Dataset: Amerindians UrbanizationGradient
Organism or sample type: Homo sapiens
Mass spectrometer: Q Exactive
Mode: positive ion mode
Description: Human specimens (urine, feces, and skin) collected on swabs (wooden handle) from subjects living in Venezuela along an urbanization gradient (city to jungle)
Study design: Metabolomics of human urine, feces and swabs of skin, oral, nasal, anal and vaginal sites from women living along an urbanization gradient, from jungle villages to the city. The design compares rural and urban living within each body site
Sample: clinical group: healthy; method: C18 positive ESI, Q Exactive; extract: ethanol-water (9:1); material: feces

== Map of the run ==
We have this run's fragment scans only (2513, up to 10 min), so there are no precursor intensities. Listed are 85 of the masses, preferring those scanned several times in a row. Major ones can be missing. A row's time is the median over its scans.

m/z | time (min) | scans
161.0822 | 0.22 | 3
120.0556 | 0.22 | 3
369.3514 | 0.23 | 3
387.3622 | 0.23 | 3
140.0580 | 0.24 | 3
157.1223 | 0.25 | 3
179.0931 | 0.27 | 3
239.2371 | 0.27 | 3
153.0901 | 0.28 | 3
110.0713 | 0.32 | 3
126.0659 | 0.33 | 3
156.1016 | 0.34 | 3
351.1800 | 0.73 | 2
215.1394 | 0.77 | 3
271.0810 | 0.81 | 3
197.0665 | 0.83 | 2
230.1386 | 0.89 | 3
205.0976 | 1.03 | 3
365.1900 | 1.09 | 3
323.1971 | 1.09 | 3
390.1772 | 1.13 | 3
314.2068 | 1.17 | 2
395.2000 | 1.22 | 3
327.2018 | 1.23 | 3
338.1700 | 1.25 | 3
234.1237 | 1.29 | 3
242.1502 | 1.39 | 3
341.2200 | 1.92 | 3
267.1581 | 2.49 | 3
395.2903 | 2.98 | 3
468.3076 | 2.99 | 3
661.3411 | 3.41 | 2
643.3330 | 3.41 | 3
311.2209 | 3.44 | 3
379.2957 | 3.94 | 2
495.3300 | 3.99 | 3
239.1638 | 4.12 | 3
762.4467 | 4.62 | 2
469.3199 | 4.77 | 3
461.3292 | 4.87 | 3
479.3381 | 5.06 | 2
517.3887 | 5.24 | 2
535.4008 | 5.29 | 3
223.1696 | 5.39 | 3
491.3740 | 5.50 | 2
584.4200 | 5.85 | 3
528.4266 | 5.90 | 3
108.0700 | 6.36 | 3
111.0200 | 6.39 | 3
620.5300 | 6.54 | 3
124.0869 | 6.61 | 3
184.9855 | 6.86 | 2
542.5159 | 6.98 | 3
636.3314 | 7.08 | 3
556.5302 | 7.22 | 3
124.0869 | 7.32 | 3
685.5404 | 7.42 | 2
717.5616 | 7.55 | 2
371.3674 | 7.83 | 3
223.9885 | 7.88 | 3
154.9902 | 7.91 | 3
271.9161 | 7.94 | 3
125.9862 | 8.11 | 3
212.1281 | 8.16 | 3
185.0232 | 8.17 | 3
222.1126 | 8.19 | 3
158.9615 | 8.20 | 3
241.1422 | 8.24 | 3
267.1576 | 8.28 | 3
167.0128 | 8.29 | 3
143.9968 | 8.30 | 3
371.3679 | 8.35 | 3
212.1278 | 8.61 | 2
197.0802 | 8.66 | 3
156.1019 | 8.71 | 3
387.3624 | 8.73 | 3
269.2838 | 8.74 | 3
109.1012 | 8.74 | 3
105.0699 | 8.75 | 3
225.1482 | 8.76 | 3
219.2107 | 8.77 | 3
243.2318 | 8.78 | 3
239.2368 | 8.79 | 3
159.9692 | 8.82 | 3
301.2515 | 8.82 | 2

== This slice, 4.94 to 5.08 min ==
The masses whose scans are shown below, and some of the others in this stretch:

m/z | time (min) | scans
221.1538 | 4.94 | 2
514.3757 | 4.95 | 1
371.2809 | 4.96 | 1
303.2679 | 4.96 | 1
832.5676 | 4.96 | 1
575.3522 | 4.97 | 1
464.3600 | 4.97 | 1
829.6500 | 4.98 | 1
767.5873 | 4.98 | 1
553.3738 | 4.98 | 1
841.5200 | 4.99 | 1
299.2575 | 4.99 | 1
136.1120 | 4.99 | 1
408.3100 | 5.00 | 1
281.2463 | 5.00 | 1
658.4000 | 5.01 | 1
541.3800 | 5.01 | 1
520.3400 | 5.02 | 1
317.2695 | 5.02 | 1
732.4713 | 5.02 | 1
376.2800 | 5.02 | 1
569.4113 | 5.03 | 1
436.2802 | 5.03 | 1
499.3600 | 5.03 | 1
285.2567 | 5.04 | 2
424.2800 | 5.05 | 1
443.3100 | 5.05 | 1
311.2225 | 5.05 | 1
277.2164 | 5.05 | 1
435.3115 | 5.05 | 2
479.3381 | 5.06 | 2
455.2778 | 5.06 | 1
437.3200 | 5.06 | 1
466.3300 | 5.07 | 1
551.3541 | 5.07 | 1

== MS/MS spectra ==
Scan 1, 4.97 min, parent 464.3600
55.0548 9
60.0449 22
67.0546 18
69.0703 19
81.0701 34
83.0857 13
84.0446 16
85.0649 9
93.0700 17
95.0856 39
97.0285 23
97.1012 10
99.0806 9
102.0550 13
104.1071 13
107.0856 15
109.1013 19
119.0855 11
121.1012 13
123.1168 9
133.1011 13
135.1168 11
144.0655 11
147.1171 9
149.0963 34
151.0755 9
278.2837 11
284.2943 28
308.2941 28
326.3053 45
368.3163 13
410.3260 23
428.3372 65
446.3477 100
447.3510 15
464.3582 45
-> C24H50NO7+; most likely C24H49NO7 as [M+H]+. No structure assigned. Estimated probability 0.90.
Fragment ions:
464.3582 C24H50NO7+ precursor
446.3477 C24H48NO6+ (loss of H2O)
428.3372 C24H46NO5+ (loss of 2 H2O)
410.3260 C24H44NO4+ (loss of 3 H2O)
368.3163 C22H42NO3+
326.3053 C20H40NO2+
284.2943 C18H38NO+
151.0755 C9H11O2+
149.0963 C10H13O+
147.1171 C11H15+
144.0655 C6H10NO3+
135.1168 C10H15+
123.1168 C9H15+
119.0855 C9H11+
109.1013 C8H13+
107.0856 C8H11+
104.1071 C5H14NO+
102.0550 C4H8NO2+
99.0806 C6H11O+
97.1012 C7H13+
97.0285 C5H5O2+
95.0856 C7H11+
93.0700 C7H9+
85.0649 C5H9O+
84.0446 C4H6NO+
83.0857 C6H11+
81.0701 C6H9+
69.0703 C5H9+
67.0546 C5H7+
60.0449 C2H6NO+
55.0548 C4H7+

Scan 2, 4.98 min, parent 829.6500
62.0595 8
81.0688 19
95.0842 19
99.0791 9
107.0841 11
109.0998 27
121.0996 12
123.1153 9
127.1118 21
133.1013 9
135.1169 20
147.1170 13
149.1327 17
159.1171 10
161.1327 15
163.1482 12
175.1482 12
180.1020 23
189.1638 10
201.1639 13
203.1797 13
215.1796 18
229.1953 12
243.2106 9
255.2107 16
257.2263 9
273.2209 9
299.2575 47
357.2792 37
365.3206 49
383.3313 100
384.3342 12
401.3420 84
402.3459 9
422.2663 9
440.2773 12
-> Small ions: 163.1482 C12H19+, 161.1327 C12H17+, 159.1171 C12H15+, 149.1327 C11H17+, 147.1170 C11H15+, 135.1169 C10H15+, 62.0595 C2H8NO+. Formula: undetermined. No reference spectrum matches.

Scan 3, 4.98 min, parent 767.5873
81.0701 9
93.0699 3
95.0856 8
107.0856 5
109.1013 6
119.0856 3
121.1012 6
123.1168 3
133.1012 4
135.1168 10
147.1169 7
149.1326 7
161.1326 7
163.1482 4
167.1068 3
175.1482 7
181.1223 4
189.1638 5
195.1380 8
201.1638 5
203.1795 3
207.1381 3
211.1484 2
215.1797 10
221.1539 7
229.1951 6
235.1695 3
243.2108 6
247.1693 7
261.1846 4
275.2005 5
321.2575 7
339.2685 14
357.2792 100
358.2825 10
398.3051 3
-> Best ion formula, uncertain: C48H79O7+. Another ion of the same compound would help confirm this. Estimated probability 0.65.
Fragment ions:
357.2792 C24H37O2+
339.2685 C24H35O+
321.2575 C24H33+
275.2005 C18H27O2+
261.1846 C17H25O2+
247.1693 C16H23O2+
243.2108 C18H27+
229.1951 C17H25+
221.1539 C14H21O2+
215.1797 C16H23+
201.1638 C15H21+
195.1380 C12H19O2+
189.1638 C14H21+
175.1482 C13H19+
163.1482 C12H19+
161.1326 C12H17+
149.1326 C11H17+
147.1169 C11H15+
135.1168 C10H15+
109.1013 C8H13+
107.0856 C8H11+
95.0856 C7H11+
81.0701 C6H9+

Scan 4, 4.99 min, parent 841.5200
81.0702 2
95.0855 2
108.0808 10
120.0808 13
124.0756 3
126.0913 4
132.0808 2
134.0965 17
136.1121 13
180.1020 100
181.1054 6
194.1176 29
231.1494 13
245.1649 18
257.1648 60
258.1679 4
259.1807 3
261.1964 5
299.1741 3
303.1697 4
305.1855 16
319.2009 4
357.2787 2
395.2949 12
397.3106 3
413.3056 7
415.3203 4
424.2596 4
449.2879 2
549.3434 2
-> Small ions: 136.1121 C9H14N+, 134.0965 C9H12N+, 120.0808 C8H10N+, 108.0808 C7H10N+. Formula: undetermined. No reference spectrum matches.

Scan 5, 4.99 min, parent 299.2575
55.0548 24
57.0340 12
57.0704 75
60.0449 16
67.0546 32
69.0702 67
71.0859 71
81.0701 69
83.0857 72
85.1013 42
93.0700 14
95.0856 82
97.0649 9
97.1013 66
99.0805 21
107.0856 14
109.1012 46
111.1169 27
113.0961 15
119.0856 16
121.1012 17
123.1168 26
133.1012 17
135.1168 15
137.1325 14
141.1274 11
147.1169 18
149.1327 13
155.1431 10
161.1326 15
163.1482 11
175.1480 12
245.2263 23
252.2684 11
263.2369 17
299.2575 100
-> Composition C18H35O3+; not identified further. Estimated probability 1.00.
Fragment ions:
299.2575 C18H35O3+ precursor
263.2369 C18H31O+ (loss of 2 H2O)
245.2263 C18H29+ (loss of 3 H2O)
163.1482 C12H19+
161.1326 C12H17+
155.1431 C10H19O+
149.1327 C11H17+
147.1169 C11H15+
141.1274 C9H17O+
137.1325 C10H17+
135.1168 C10H15+
123.1168 C9H15+
119.0856 C9H11+
113.0961 C7H13O+
111.1169 C8H15+
109.1012 C8H13+
107.0856 C8H11+
99.0805 C6H11O+
97.1013 C7H13+
97.0649 C6H9O+
95.0856 C7H11+
93.0700 C7H9+
85.1013 C6H13+
83.0857 C6H11+
81.0701 C6H9+
71.0859 C5H11+
69.0702 C5H9+
67.0546 C5H7+
57.0704 C4H9+
57.0340 C3H5O+
55.0548 C4H7+

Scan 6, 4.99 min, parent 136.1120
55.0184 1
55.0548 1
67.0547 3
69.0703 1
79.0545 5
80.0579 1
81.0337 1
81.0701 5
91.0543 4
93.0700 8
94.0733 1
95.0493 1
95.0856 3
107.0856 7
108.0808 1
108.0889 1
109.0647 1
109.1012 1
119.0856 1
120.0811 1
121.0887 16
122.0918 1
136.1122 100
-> Composition C9H14N+; not identified further. Estimated probability 1.00.
Fragment ions:
136.1122 C9H14N+ precursor
120.0811 C8H10N+ (loss of CH4)
119.0856 C9H11+ (loss of NH3)
109.1012 C8H13+ (loss of HCN)
108.0808 C7H10N+ (loss of C2H4)
107.0856 C8H11+ (loss of CH3N)
95.0856 C7H11+ (loss of C2H3N)
93.0700 C7H9+ (loss of C2H5N)
91.0543 C7H7+ (loss of C2H7N)
81.0701 C6H9+ (loss of C3H5N)
79.0545 C6H7+ (loss of C3H7N)
69.0703 C5H9+ (loss of C4H5N)
67.0547 C5H7+ (loss of C4H7N)
55.0548 C4H7+ (loss of C5H7N)

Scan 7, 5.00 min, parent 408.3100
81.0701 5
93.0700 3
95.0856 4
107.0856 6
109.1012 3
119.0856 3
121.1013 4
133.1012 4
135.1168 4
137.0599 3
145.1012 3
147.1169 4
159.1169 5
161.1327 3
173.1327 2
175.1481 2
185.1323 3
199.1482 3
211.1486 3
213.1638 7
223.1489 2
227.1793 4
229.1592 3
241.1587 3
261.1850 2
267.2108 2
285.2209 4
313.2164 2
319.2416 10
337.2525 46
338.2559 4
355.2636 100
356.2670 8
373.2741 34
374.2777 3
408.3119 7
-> Tentatively 7alpha-hydroxy-3-oxo-5beta-cholan-24-oate, CC(CCC(=O)O)C1CCC2C3C(O)CC4CC(=O)CCC4(C)C3CCC12C or a related isomer (C24H38O4, [M+NH4]+). Estimated probability 0.68. Likely class: Steroids and steroid derivatives.
Fragment ions:
408.3119 C24H42NO4+ precursor
373.2741 C24H37O3+ (loss of H2O + NH3)
355.2636 C24H35O2+ (loss of 2 H2O + NH3)
337.2525 C24H33O+
319.2416 C24H31+
213.1638 C16H21+
159.1169 C12H15+
147.1169 C11H15+
107.0856 C8H11+
95.0856 C7H11+
81.0701 C6H9+

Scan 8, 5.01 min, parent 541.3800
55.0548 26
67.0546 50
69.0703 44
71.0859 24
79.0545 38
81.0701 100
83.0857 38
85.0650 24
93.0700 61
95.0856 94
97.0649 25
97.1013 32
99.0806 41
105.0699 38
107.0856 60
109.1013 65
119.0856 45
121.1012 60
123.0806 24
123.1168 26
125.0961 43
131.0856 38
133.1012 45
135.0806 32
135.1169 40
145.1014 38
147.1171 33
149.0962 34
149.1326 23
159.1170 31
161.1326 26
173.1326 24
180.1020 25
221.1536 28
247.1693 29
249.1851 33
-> Small ions: 173.1326 C13H17+, 161.1326 C12H17+, 159.1170 C12H15+, 149.1326 C11H17+, 147.1171 C11H15+, 145.1014 C11H13+, 135.1169 C10H15+, 131.0856 C10H11+, 123.1168 C9H15+, 119.0856 C9H11+, 109.1013 C8H13+, 107.0856 C8H11+, 105.0699 C8H9+, 97.1013 C7H13+, 95.0856 C7H11+, 93.0700 C7H9+, 83.0857 C6H11+, 81.0701 C6H9+, 79.0545 C6H7+, 71.0859 C5H11+, 69.0703 C5H9+, 67.0546 C5H7+, 55.0548 C4H7+. Candidate ion formulas, none certain: C34H54O3P+ 0.08. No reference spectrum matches.

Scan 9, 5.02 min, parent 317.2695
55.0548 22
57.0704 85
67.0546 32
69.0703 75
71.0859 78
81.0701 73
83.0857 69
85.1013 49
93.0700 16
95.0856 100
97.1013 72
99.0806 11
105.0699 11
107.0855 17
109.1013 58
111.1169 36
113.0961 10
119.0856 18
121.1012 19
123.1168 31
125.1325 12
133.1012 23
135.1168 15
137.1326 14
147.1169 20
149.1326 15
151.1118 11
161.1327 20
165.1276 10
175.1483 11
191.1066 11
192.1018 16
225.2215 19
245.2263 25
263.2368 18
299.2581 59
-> C18H36O4, [M+H]+: 9,10-Dihydroxystearic acid or an isomer (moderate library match). CCCCCCCCC(O)C(O)CCCCCCCC(=O)O Lipid shorthand: FA 18:0;O2. The spectrum does not place double bonds or branches. (Fatty Acyls).
Fragment ions:
263.2368 C18H31O+ (loss of 3 H2O)
109.1013 C8H13+
97.1013 C7H13+
95.0856 C7H11+
83.0857 C6H11+
81.0701 C6H9+
71.0859 C5H11+
69.0703 C5H9+
67.0546 C5H7+
57.0704 C4H9+
55.0548 C4H7+

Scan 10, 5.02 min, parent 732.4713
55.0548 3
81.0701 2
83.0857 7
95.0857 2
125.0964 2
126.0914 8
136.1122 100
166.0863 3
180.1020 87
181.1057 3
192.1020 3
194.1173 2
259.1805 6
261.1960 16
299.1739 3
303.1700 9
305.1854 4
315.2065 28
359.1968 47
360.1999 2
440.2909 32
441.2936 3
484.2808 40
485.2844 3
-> Small ions: 136.1122 C9H14N+, 83.0857 C6H11+. Formula: undetermined. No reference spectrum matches.

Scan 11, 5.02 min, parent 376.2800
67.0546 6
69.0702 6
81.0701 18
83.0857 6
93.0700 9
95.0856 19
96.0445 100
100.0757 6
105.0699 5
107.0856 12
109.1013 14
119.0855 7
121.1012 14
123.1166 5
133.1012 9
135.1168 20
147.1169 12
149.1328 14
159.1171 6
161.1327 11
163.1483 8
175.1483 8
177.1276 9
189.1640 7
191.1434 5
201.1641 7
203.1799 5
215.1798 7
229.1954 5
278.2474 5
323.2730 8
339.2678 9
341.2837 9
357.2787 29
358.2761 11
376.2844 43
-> Small ions: 163.1483 C12H19+, 161.1327 C12H17+, 159.1171 C12H15+, 149.1328 C11H17+, 147.1169 C11H15+, 135.1168 C10H15+, 119.0855 C9H11+, 109.1013 C8H13+, 107.0856 C8H11+, 105.0699 C8H9+, 95.0856 C7H11+, 93.0700 C7H9+, 83.0857 C6H11+, 81.0701 C6H9+, 69.0702 C5H9+, 67.0546 C5H7+. Candidate ion formulas, none certain: C18H38N3O5+ 0.15. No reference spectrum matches.

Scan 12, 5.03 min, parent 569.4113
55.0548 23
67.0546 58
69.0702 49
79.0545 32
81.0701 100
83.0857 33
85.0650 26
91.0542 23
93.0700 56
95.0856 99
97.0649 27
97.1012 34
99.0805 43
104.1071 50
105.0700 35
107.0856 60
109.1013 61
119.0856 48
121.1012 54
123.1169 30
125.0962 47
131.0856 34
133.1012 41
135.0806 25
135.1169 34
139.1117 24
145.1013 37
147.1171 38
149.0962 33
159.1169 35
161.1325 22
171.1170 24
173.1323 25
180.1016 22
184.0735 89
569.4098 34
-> Small ions: 173.1323 C13H17+, 171.1170 C13H15+, 161.1325 C12H17+, 159.1169 C12H15+, 147.1171 C11H15+, 145.1013 C11H13+, 135.1169 C10H15+, 131.0856 C10H11+, 123.1169 C9H15+, 119.0856 C9H11+, 109.1013 C8H13+, 107.0856 C8H11+, 105.0700 C8H9+, 104.1071 C5H14NO+, 97.1012 C7H13+, 95.0856 C7H11+, 93.0700 C7H9+, 91.0542 C7H7+, 83.0857 C6H11+, 81.0701 C6H9+, 79.0545 C6H7+, 69.0702 C5H9+, 67.0546 C5H7+, 55.0548 C4H7+. Formula: undetermined. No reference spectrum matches.

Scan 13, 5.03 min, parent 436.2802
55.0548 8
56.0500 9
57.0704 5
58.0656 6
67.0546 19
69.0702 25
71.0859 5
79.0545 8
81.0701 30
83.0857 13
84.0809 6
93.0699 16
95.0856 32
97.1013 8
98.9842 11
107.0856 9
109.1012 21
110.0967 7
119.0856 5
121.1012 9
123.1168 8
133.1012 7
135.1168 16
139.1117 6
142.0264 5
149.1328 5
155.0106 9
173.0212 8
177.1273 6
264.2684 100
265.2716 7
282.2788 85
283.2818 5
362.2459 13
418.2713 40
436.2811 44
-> Probably LPE O-16:2, C21H42NO6P, as [M+H]+. Estimated probability 0.74.
Fragment ions:
436.2811 C21H43NO6P+ precursor
418.2713 C21H41NO5P+ (loss of H2O)
362.2459 C18H37NO4P+ (loss of C3H6O2)
282.2788 C18H36NO+
264.2684 C18H34N+
177.1273 C12H17O+
173.0212 C3H10O6P+
155.0106 C3H8O5P+
149.1328 C11H17+
142.0264 C2H9NO4P+
139.1117 C9H15O+
135.1168 C10H15+
123.1168 C9H15+
119.0856 C9H11+
110.0967 C7H12N+
109.1012 C8H13+
107.0856 C8H11+
98.9842 H4O4P+
97.1013 C7H13+
95.0856 C7H11+
93.0699 C7H9+
84.0809 C5H10N+
83.0857 C6H11+
81.0701 C6H9+
79.0545 C6H7+
71.0859 C5H11+
69.0702 C5H9+
67.0546 C5H7+
58.0656 C3H8N+
57.0704 C4H9+
56.0500 C3H6N+
55.0548 C4H7+

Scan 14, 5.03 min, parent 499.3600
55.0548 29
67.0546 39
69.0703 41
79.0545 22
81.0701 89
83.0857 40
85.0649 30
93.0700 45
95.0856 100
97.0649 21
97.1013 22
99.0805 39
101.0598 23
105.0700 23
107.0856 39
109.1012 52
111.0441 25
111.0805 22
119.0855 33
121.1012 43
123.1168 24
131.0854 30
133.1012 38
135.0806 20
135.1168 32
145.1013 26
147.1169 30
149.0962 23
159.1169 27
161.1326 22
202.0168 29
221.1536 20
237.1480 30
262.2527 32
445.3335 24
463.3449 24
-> Small ions: 161.1326 C12H17+, 159.1169 C12H15+, 147.1169 C11H15+, 145.1013 C11H13+, 135.1168 C10H15+, 131.0854 C10H11+, 123.1168 C9H15+, 119.0855 C9H11+, 109.1012 C8H13+, 107.0856 C8H11+, 105.0700 C8H9+, 97.1013 C7H13+, 95.0856 C7H11+, 93.0700 C7H9+, 83.0857 C6H11+, 81.0701 C6H9+, 79.0545 C6H7+, 69.0703 C5H9+, 67.0546 C5H7+, 55.0548 C4H7+. Formula: undetermined. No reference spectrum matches.

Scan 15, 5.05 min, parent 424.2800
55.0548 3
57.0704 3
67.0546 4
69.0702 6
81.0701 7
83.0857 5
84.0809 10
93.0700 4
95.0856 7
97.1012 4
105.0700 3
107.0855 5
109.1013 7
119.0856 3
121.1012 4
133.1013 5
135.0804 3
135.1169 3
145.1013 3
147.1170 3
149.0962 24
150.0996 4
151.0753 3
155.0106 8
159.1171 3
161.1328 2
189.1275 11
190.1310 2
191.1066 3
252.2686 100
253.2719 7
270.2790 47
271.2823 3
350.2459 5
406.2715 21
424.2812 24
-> Probably LPE O-15:1, C20H42NO6P, as [M+H]+. Estimated probability 0.71.
Fragment ions:
424.2812 C20H43NO6P+ precursor
406.2715 C20H41NO5P+ (loss of H2O)
350.2459 C17H37NO4P+ (loss of C3H6O2)
270.2790 C17H36NO+
252.2686 C17H34N+
189.1275 C13H17O+
155.0106 C3H8O5P+
149.0962 C10H13O+
109.1013 C8H13+
107.0855 C8H11+
95.0856 C7H11+
84.0809 C5H10N+
83.0857 C6H11+
81.0701 C6H9+
69.0702 C5H9+

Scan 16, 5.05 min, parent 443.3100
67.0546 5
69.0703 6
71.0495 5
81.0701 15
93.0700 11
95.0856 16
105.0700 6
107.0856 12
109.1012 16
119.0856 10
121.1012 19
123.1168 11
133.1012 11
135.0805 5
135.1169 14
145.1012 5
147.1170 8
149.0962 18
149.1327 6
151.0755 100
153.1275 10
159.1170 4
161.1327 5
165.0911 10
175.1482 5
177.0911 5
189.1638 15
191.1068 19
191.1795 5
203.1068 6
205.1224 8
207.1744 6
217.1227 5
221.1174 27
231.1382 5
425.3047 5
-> Small ions: 149.1327 C11H17+, 147.1170 C11H15+, 135.1169 C10H15+, 123.1168 C9H15+, 119.0856 C9H11+, 109.1012 C8H13+, 107.0856 C8H11+, 105.0700 C8H9+, 95.0856 C7H11+, 93.0700 C7H9+, 81.0701 C6H9+, 71.0495 C4H7O+, 69.0703 C5H9+. Candidate ion formulas, none certain: C23H43N2O6+ 0.14. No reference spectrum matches.

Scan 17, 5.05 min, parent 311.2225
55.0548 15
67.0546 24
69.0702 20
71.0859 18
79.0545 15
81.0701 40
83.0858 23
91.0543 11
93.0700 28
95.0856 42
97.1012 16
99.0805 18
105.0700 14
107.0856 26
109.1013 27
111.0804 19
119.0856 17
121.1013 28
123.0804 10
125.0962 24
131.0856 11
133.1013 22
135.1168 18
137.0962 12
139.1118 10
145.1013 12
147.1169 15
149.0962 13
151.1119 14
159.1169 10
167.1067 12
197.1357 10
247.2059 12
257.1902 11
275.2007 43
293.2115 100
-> Composition C18H31O4+; not identified further. Estimated probability 1.00.
Fragment ions:
293.2115 C18H29O3+ (loss of H2O)
275.2007 C18H27O2+ (loss of 2 H2O)
257.1902 C18H25O+ (loss of 3 H2O)
247.2059 C17H27O+ (loss of CH2O2 + H2O)
167.1067 C10H15O2+
159.1169 C12H15+
151.1119 C10H15O+
149.0962 C10H13O+
147.1169 C11H15+
145.1013 C11H13+
139.1118 C9H15O+
137.0962 C9H13O+
135.1168 C10H15+
131.0856 C10H11+
125.0962 C8H13O+
123.0804 C8H11O+
119.0856 C9H11+
111.0804 C7H11O+
109.1013 C8H13+
107.0856 C8H11+
105.0700 C8H9+
99.0805 C6H11O+
97.1012 C7H13+
95.0856 C7H11+
93.0700 C7H9+
91.0543 C7H7+
83.0858 C6H11+
81.0701 C6H9+
79.0545 C6H7+
71.0859 C5H11+
69.0702 C5H9+
67.0546 C5H7+
55.0548 C4H7+

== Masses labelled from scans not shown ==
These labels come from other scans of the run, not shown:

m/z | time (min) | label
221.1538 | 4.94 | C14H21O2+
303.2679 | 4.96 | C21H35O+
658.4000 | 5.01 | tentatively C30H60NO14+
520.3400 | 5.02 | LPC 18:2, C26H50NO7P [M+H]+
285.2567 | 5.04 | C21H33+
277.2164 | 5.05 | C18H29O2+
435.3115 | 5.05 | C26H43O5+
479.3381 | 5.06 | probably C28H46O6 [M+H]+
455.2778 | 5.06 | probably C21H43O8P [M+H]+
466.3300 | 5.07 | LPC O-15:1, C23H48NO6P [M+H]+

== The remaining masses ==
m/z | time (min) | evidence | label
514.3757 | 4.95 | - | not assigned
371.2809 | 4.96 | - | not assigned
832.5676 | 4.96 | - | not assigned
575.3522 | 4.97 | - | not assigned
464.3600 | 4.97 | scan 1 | probably C24H49NO7 [M+H]+
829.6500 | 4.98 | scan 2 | not assigned
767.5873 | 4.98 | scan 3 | tentatively C48H79O7+
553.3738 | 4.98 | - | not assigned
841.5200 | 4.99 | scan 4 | not assigned
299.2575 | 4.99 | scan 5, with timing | probably [M+H-H2O]+ of the molecule that gives 317.2695 (tentatively 9,10-Dihydroxystearic acid or an isomer)
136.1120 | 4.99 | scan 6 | C9H14N+
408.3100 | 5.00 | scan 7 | tentatively 7alpha-hydroxy-3-oxo-5beta-cholan-24-oate or an isomer, C24H38O4 [M+NH4]+
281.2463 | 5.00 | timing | probably [M+H-2H2O]+ of the molecule that gives 317.2695 (tentatively 9,10-Dihydroxystearic acid or an isomer)
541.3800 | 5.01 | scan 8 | not assigned
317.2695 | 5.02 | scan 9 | tentatively 9,10-Dihydroxystearic acid or an isomer, C18H36O4 [M+H]+
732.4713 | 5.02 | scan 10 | not assigned
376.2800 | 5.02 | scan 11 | not assigned
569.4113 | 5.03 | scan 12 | not assigned
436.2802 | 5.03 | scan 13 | likely LPE O-16:2, C21H42NO6P [M+H]+
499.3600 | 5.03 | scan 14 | not assigned
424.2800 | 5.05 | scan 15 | likely LPE O-15:1, C20H42NO6P [M+H]+
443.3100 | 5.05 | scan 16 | not assigned
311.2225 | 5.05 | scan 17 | C18H31O4+
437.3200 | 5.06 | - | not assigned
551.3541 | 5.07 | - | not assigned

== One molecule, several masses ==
- At 5.02 min, 3 masses probably come from one molecule, tentatively 9,10-Dihydroxystearic acid or an isomer (C18H36O4): 317.2695 [M+H]+, 299.2575 [M+H-H2O]+ and 281.2463 [M+H-2H2O]+.